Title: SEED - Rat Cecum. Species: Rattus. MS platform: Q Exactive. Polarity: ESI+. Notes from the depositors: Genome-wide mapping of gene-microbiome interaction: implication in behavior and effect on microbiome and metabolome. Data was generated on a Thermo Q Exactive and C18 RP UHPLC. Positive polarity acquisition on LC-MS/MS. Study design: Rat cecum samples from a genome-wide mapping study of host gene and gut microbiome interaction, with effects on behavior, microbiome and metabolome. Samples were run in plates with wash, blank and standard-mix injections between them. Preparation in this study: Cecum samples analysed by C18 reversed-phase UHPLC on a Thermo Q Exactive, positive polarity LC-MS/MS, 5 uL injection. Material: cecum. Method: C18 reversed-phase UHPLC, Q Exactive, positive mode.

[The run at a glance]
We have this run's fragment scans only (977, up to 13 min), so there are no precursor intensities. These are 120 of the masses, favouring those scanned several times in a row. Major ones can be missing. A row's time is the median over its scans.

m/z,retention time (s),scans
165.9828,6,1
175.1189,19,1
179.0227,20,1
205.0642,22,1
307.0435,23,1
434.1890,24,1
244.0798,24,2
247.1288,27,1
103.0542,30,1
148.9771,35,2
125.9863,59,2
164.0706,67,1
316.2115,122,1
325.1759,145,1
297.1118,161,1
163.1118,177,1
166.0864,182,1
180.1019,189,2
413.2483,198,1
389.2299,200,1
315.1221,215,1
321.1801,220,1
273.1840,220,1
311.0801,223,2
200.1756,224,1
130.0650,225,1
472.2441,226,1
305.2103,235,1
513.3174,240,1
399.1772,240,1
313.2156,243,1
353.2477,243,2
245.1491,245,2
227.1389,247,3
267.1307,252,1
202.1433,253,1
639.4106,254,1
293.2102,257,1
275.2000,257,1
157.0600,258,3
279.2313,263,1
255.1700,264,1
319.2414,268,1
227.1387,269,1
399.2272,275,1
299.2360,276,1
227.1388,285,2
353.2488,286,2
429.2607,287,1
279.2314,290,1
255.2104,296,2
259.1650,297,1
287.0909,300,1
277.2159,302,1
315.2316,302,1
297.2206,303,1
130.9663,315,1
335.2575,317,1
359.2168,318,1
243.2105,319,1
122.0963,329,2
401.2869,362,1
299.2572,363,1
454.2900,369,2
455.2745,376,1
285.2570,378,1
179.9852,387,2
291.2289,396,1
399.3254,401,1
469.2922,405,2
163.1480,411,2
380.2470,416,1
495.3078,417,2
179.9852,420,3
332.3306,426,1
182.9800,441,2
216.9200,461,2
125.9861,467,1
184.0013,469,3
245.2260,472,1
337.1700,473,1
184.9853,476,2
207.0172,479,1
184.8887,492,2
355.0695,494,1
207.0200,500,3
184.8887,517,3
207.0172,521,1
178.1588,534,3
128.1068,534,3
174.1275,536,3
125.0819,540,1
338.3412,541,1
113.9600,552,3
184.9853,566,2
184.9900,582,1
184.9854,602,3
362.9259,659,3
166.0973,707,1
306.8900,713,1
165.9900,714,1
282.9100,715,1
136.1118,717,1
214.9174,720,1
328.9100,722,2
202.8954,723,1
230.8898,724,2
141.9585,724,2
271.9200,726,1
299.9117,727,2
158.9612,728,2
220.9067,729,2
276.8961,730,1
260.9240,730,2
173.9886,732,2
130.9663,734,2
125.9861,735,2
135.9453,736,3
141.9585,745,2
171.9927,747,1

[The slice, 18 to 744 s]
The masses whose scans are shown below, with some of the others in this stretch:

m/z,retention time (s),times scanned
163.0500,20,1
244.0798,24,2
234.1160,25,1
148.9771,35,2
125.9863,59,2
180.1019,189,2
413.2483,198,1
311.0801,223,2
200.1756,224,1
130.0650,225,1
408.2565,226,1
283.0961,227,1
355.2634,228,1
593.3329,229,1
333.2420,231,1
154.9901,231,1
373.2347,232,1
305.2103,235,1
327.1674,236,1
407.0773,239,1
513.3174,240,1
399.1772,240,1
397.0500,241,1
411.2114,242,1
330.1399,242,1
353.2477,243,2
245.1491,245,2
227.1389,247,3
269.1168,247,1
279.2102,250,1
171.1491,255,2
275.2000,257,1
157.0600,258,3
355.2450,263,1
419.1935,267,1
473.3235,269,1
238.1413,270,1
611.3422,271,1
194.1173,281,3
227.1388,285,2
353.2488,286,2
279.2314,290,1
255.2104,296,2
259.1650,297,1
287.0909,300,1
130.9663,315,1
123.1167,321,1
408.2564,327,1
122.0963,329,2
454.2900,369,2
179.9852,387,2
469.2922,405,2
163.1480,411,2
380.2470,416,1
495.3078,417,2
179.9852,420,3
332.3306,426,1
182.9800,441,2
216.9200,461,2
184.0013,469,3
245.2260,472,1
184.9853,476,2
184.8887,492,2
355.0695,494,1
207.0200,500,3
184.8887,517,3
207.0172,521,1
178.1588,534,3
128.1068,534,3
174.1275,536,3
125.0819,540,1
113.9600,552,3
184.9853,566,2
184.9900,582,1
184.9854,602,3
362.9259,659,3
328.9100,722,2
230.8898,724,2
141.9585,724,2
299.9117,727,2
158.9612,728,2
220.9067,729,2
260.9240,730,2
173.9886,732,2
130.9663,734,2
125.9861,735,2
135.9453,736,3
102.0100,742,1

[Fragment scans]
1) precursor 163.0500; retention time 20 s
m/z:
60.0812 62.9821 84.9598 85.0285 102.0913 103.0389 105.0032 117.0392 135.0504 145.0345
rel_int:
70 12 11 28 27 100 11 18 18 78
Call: Ion formula probably C8H7N2O2+.

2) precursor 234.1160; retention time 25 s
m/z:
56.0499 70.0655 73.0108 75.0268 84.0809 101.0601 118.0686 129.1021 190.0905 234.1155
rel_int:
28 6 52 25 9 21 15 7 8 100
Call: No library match. Ranked ion formulas (unconfirmed): C10H20NO3S+, score 0.75. The first would be C10H19NO3S as [M+H]+. Under C10H20NO3S+: fragments: 118.0686 C5H12NS+, 101.0601 C5H9O2+, 84.0809 C5H10N+, 75.0268 C3H7S+, 73.0108 C3H5S+, 70.0655 C4H8N+, 56.0499 C3H6N+.

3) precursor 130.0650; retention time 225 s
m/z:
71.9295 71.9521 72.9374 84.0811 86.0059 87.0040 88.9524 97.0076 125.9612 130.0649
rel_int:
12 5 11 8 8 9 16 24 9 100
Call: Composition C9H8N+; not identified further. This ion alone may not settle the call.

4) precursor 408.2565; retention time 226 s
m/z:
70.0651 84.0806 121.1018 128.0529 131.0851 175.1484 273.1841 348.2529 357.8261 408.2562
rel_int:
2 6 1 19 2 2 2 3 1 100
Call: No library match. Ranked ion formulas (unconfirmed): C23H38NO3S+, score 0.71. The first would be C23H37NO3S as [M+H]+. Under C23H38NO3S+: assigned product ions: 348.2529 C21H34NO3+, 273.1841 C18H25O2+, 175.1484 C13H19+, 131.0851 C10H11+, 128.0529 C6H10NS+, 121.1018 C9H13+, 84.0806 C5H10N+, 70.0651 C4H8N+.

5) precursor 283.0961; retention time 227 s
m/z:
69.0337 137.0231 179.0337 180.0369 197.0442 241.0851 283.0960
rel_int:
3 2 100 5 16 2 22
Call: Ion C17H15O4+, likely [M+H]+ of C17H14O4; structure open. Confidence 0.88.
Assigned peaks:
m/z 179.0337 C9H7O4+
m/z 283.0960 precursor

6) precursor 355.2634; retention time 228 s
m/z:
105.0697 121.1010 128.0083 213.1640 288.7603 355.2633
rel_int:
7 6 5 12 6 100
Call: Ion formula probably C24H35O2+. Confidence 0.78.
Assigned peaks:
m/z 105.0697 C8H9+
m/z 121.1010 C9H13+
m/z 213.1640 C16H21+
m/z 355.2633 precursor
Possible structures for C24H36O3 [M+H-H2O]+ (probability):
0.24 Anagestone acetate, CC(=O)OC1(C(C)=O)CCC2C3CC(C)C4=CCCCC4(C)C3CCC21C
0.76 other

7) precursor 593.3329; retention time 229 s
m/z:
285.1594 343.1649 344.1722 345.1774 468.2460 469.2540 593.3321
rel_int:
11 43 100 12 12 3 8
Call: Ion C33H45N4O6+, likely [M+H]+ of C33H44N4O6; structure open. Confidence 0.74. Class: Tetrapyrroles and derivatives.
Assigned peaks:
m/z 285.1594 C17H21N2O2+
m/z 343.1649 C19H23N2O4+
m/z 344.1722 C19H24N2O4+•
m/z 593.3321 precursor
Possible structures for C33H44N4O6 [M+H]+ (probability):
0.16 CCC1=C(C)C(Cc2[nH]c(C=C3N=C(CC4NC(=O)C(C)C4CC)C(C)=C3CCC(=O)O)c(CCC(=O)O)c2C)NC1=O (in silico)
0.84 other

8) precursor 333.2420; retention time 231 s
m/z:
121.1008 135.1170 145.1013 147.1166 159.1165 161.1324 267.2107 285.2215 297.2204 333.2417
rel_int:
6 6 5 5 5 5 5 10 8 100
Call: Tentatively Alfaxalone, CC(=O)C1CCC2C3CCC4CC(O)CCC4(C)C3C(=O)CC12C or a related isomer (C21H32O3, [M+H]+). Confidence 0.63. Class: Steroids and steroid derivatives.
Assigned peaks:
m/z 121.1008 C9H13+
m/z 135.1170 C10H15+
m/z 145.1013 C11H13+
m/z 147.1166 C11H15+
m/z 159.1165 C12H15+
m/z 161.1324 C12H17+
m/z 267.2107 C20H27+
m/z 285.2215 C20H29O+ (loss of CH4O2)
m/z 297.2204 C21H29O+ (loss of 2 H2O)
m/z 333.2417 precursor
Possible structures for C21H32O3 [M+H]+ (probability):
0.47 Alfaxalone, CC(=O)C1CCC2C3CCC4CC(O)CCC4(C)C3C(=O)CC12C
0.06 CC(=O)C1CCC2C3CCC4CC(O)CCC4(C)C3C3OC3C12C
0.47 other

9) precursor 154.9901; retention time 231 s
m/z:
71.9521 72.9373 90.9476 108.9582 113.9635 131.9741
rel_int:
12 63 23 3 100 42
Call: Likely inorganic or metal-containing ion. Confidence 0.80.

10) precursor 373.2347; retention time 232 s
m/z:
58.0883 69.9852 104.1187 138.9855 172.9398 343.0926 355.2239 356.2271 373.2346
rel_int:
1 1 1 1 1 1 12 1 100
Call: Ion formula probably C21H34NaO4+. Confidence 0.87.
Assigned peaks:
m/z 355.2239 C21H32NaO3+ (loss of H2O)
m/z 373.2346 precursor
Possible structures for C21H34O4 [M+Na]+ (probability):
0.16 5-trans U-46619, CCCCCC(O)C=CC1C2CC(CO2)C1CC=CCCCC(=O)O
0.84 other

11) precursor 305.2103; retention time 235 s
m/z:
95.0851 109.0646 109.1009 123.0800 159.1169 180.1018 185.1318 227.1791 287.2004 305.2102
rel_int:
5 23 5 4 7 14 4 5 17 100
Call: Ion C19H29O3+, likely [M+H]+ of C19H28O3; structure open. Confidence 0.79.
Assigned peaks:
m/z 95.0851 C7H11+
m/z 109.0646 C7H9O+
m/z 109.1009 C8H13+
m/z 123.0800 C8H11O+
m/z 159.1169 C12H15+
m/z 185.1318 C14H17+
m/z 227.1791 C17H23+ (loss of C2H6O3)
m/z 287.2004 C19H27O2+ (loss of H2O)
m/z 305.2102 precursor
Possible structures for C19H28O3 [M+H]+ (probability):
0.07 CC12CCC(=O)C=C1CCC1C2CCC2(C)C1CCC2(O)O
0.05 CC1=CC(=O)CC2C1(C)CCC1CC(CC(=O)O)CCC12C
0.03 CC12CCC3C(CCC4=CC(=O)CCC43C)C1C(O)(O)CC2
0.85 other

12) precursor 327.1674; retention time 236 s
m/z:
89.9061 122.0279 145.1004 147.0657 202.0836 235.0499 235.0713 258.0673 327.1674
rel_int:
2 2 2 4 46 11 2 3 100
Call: Ion C17H24N2NaO3+, likely [M+Na]+ of C17H24N2O3; structure open. A better scan would help confirm this. Confidence 0.75.
Assigned peaks:
m/z 202.0836 C10H13NNaO2+
m/z 327.1674 precursor

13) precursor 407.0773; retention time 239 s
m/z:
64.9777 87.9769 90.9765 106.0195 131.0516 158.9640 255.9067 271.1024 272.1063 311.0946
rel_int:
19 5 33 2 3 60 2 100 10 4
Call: Likely inorganic or metal-containing ion. Confidence 0.80.

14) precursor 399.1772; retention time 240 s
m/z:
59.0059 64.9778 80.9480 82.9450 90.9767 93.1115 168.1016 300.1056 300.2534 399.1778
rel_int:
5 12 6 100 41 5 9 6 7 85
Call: Ion formula probably C21H28NaO6+. A better scan would help confirm this. Much of the strong signal is not assigned to this ion.

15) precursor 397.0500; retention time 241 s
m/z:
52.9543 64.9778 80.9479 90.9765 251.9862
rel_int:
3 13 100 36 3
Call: Likely inorganic or metal-containing ion. Confidence 0.80.

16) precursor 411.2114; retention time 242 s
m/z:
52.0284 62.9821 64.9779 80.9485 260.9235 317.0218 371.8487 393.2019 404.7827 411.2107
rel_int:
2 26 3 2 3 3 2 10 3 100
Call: Ion formula probably C24H31N2O2S+. A better scan would help confirm this.

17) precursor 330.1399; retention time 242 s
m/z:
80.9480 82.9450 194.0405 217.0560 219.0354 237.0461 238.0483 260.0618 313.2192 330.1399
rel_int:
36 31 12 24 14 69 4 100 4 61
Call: Ion C12H20N5O6+, likely [2M+NH4]+ of C6H8N2O3; structure open. Confidence 0.88. Class: Diazines. This ion alone may not settle the call.
Assigned peaks:
m/z 194.0405 C4H8N3O6+
m/z 217.0560 C6H9N4O5+
m/z 219.0354 C5H7N4O6+
m/z 260.0618 C7H10N5O6+ (loss of C5H10)
m/z 330.1399 precursor

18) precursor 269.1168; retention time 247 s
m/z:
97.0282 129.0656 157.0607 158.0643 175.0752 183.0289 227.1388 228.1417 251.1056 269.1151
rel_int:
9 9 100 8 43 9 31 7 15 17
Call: Composition C17H17O3+; not identified further. A better scan would help confirm this. Much of the strong signal is not assigned to this ion.

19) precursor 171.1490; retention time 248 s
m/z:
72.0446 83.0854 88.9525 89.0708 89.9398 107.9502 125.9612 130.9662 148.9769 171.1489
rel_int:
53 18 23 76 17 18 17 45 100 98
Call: Ion formula probably C9H19N2O+.

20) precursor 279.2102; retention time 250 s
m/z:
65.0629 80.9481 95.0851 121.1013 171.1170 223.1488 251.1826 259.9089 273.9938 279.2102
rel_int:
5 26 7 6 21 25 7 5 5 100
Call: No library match. Formula: undetermined. Neutral losses: C4H8 to 223.1488. Fragments with one fitting formula: 171.1170 C13H15+, 121.1013 C9H13+, 95.0851 C7H11+.

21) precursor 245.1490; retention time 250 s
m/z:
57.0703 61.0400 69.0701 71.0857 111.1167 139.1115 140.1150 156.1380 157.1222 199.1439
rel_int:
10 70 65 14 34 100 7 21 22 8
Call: Tentatively 2-(carbamoylcarbamoyl)-2-ethyl-3-methylhexanoic acid, CCCC(C)C(CC)(C(=O)O)C(=O)NC(N)=O (C11H20N2O4, [M+H]+). Confidence 0.67.
Assigned peaks:
m/z 57.0703 C4H9+
m/z 69.0701 C5H9+
m/z 71.0857 C5H11+
m/z 111.1167 C8H15+
m/z 139.1115 C9H15O+
m/z 156.1380 C9H18NO+ (loss of C2H3NO3)
m/z 157.1222 C9H17O2+ (loss of C2H4N2O2)
m/z 199.1439 C10H19N2O2+ (loss of CH2O2)
Possible structures for C11H20N2O4 [M+H]+ (probability):
0.67 2-(carbamoylcarbamoyl)-2-ethyl-3-methylhexanoic acid, CCCC(C)C(CC)(C(=O)O)C(=O)NC(N)=O
0.33 other

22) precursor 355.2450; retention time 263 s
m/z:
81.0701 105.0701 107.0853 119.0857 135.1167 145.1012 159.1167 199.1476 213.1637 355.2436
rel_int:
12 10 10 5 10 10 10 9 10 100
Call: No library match. Ranked ion formulas (unconfirmed): C18H36NaO5+, score 0.10. Fragments with one fitting formula: 159.1167 C12H15+, 145.1012 C11H13+, 135.1167 C10H15+, 119.0857 C9H11+, 107.0853 C8H11+, 105.0701 C8H9+, 81.0701 C6H9+.

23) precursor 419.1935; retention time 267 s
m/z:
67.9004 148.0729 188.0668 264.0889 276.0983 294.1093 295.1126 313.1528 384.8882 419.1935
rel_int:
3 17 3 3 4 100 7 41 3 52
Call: Ion C23H28N2NaO4+, likely [M+Na]+ of C23H28N2O4; structure open. Confidence 0.80.
Assigned peaks:
m/z 148.0729 C7H11NNaO+
m/z 294.1093 C16H17NNaO3+
m/z 313.1528 C16H22N2NaO3+
m/z 419.1935 precursor

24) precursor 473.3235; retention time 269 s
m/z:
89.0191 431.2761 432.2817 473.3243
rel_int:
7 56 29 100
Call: Ion C27H46NaO5+, likely [M+Na]+ of C27H46O5; structure open. Confidence 0.74.
Assigned peaks:
m/z 431.2761 C24H40NaO5+ (loss of C3H6)
m/z 473.3243 precursor
Possible structures for C27H46O5 [M+Na]+ (probability):
0.33 CC(C)OC(=O)CCC(C)C1CCC2C3C(O)CC4CC(O)CCC4(C)C3CC(O)C12C
0.03 CCCCCCCC1(CCC2CCC(O)C2CC=CCCCC(=O)OC(C)C)OC=CO1 (in silico)
0.64 other

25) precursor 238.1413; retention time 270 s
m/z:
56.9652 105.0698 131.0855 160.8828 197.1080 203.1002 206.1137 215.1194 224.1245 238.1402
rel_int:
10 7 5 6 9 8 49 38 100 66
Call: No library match. Formula: undetermined.

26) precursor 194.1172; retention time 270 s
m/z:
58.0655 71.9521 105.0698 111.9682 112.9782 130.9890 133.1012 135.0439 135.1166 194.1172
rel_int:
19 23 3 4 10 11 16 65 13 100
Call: Ion C11H16NO2+, likely [M]+ of C11H16NO2; structure open. Confidence 0.79.
Assigned peaks:
m/z 58.0655 C3H8N+
m/z 105.0698 C8H9+ (loss of C3H7NO2)
m/z 133.1012 C10H13+ (loss of CH3NO2)
m/z 135.0439 C8H7O2+ (loss of C3H9N)
m/z 135.1166 C10H15+ (loss of CHNO2)
m/z 194.1172 precursor
Possible structures for C11H16NO2 [M]+ (probability):
0.48 (4-carboxyphenyl)methyl-trimethylazanium, C[N+](C)(C)Cc1ccc(C(=O)O)cc1
0.03 (3-carboxyphenyl)methyl-trimethylazanium, C[N+](C)(C)Cc1cccc(C(=O)O)c1
0.49 other

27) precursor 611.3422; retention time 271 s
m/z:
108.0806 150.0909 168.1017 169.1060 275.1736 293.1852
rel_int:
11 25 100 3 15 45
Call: Ion formula probably C33H47N4O7+. A better scan would help confirm this. Confidence 0.82.
Assigned peaks:
m/z 108.0806 C7H10N+
m/z 150.0909 C9H12NO+
m/z 168.1017 C9H14NO2+
m/z 293.1852 C16H25N2O3+

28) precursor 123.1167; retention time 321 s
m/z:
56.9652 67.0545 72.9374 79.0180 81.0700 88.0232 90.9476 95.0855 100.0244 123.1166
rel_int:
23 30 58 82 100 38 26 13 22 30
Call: Composition C9H15+; not identified further.

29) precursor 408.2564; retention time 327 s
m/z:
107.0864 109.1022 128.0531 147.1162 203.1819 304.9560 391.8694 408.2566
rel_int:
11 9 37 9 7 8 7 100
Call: Ion formula probably C23H38NO3S+. Confidence 0.72.
Assigned peaks:
m/z 107.0864 C8H11+
m/z 128.0531 C6H10NS+
m/z 147.1162 C11H15+
m/z 203.1819 C12H27S+
m/z 408.2566 precursor

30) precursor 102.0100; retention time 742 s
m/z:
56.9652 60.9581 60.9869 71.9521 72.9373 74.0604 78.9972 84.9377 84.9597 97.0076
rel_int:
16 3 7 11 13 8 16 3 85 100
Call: Reads as calcium adduct ion (CaCH6N2O+). Confidence 0.52.

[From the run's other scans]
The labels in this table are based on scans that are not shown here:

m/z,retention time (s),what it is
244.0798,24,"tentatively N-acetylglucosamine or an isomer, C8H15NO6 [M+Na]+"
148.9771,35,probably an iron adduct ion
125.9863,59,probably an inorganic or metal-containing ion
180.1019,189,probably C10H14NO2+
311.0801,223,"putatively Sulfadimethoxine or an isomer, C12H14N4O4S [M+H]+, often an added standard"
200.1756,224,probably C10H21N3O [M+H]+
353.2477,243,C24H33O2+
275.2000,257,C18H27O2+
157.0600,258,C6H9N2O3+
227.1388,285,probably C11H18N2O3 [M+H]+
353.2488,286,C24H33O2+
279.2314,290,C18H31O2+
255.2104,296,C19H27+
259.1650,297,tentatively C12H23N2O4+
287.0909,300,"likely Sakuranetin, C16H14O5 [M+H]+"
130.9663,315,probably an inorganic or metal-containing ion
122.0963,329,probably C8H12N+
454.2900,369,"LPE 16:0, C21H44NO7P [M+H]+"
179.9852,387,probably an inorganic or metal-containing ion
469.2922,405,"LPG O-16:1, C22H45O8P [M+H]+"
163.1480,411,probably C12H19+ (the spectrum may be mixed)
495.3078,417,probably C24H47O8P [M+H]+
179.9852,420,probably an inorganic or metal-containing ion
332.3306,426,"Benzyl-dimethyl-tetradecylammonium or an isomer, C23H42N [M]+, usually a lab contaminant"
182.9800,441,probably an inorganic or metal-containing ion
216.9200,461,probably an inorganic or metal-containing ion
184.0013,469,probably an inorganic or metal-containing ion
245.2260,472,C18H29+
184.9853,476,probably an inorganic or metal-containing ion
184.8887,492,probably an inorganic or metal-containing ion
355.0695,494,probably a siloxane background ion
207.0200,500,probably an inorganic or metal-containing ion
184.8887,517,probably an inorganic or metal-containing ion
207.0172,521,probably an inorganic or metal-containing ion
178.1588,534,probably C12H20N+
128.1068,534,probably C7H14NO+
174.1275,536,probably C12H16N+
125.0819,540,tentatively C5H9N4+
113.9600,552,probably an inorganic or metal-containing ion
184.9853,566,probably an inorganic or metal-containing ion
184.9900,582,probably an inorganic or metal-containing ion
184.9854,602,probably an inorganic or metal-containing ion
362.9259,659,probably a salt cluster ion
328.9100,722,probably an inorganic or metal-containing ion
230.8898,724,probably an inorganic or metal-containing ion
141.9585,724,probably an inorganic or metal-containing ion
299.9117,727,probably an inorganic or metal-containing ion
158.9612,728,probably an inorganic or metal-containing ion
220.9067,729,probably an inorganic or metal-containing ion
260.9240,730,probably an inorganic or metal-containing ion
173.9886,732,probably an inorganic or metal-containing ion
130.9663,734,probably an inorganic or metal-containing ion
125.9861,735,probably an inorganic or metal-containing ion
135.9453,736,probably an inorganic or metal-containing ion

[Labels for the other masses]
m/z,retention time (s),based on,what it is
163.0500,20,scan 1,tentatively C8H7N2O2+
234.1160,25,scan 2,no label
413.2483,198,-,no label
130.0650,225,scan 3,probably C9H8N+
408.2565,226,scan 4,no label
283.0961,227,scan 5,probably C17H14O4 [M+H]+
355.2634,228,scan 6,tentatively C24H35O2+
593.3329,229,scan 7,probably C33H44N4O6 [M+H]+
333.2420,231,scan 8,"tentatively Alfaxalone or an isomer, C21H32O3 [M+H]+"
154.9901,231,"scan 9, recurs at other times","probably an inorganic or metal-containing ion (perhaps background, or a peak's tail)"
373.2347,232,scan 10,tentatively C21H34NaO4+
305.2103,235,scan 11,probably C19H28O3 [M+H]+
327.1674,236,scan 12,probably C17H24N2O3 [M+Na]+
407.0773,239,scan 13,probably an inorganic or metal-containing ion
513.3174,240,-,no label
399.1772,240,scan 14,tentatively C21H28NaO6+ (the spectrum may be mixed)
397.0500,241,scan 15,probably an inorganic or metal-containing ion
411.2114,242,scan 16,tentatively C24H31N2O2S+
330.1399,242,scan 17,probably C6H8N2O3 [2M+NH4]+
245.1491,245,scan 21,"tentatively 2-(carbamoylcarbamoyl)-2-ethyl-3-methylhexanoic acid, C11H20N2O4 [M+H]+"
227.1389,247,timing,probably [M+H-H2O]+ of the molecule that gives 245.1491 (C11H20N2O4)
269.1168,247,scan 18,probably C17H17O3+ (the spectrum may be mixed)
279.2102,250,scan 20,no label
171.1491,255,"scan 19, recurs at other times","tentatively C9H19N2O+ (perhaps background, or a peak's tail)"
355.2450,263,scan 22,no label
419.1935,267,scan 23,probably C23H28N2O4 [M+Na]+
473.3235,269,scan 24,probably C27H46O5 [M+Na]+
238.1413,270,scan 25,no label
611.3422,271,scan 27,tentatively C33H47N4O7+
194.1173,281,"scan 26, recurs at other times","probably C11H16NO2 [M]+ (perhaps background, or a peak's tail)"
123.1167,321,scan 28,probably C9H15+
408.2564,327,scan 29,tentatively C23H38NO3S+
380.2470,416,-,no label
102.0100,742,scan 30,probably a calcium adduct ion

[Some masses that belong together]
- At 245 s, 2 masses probably come from one molecule, tentatively 2-(carbamoylcarbamoyl)-2-ethyl-3-methylhexanoic acid (C11H20N2O4): 245.1491 [M+H]+ and 227.1389 [M+H-H2O]+.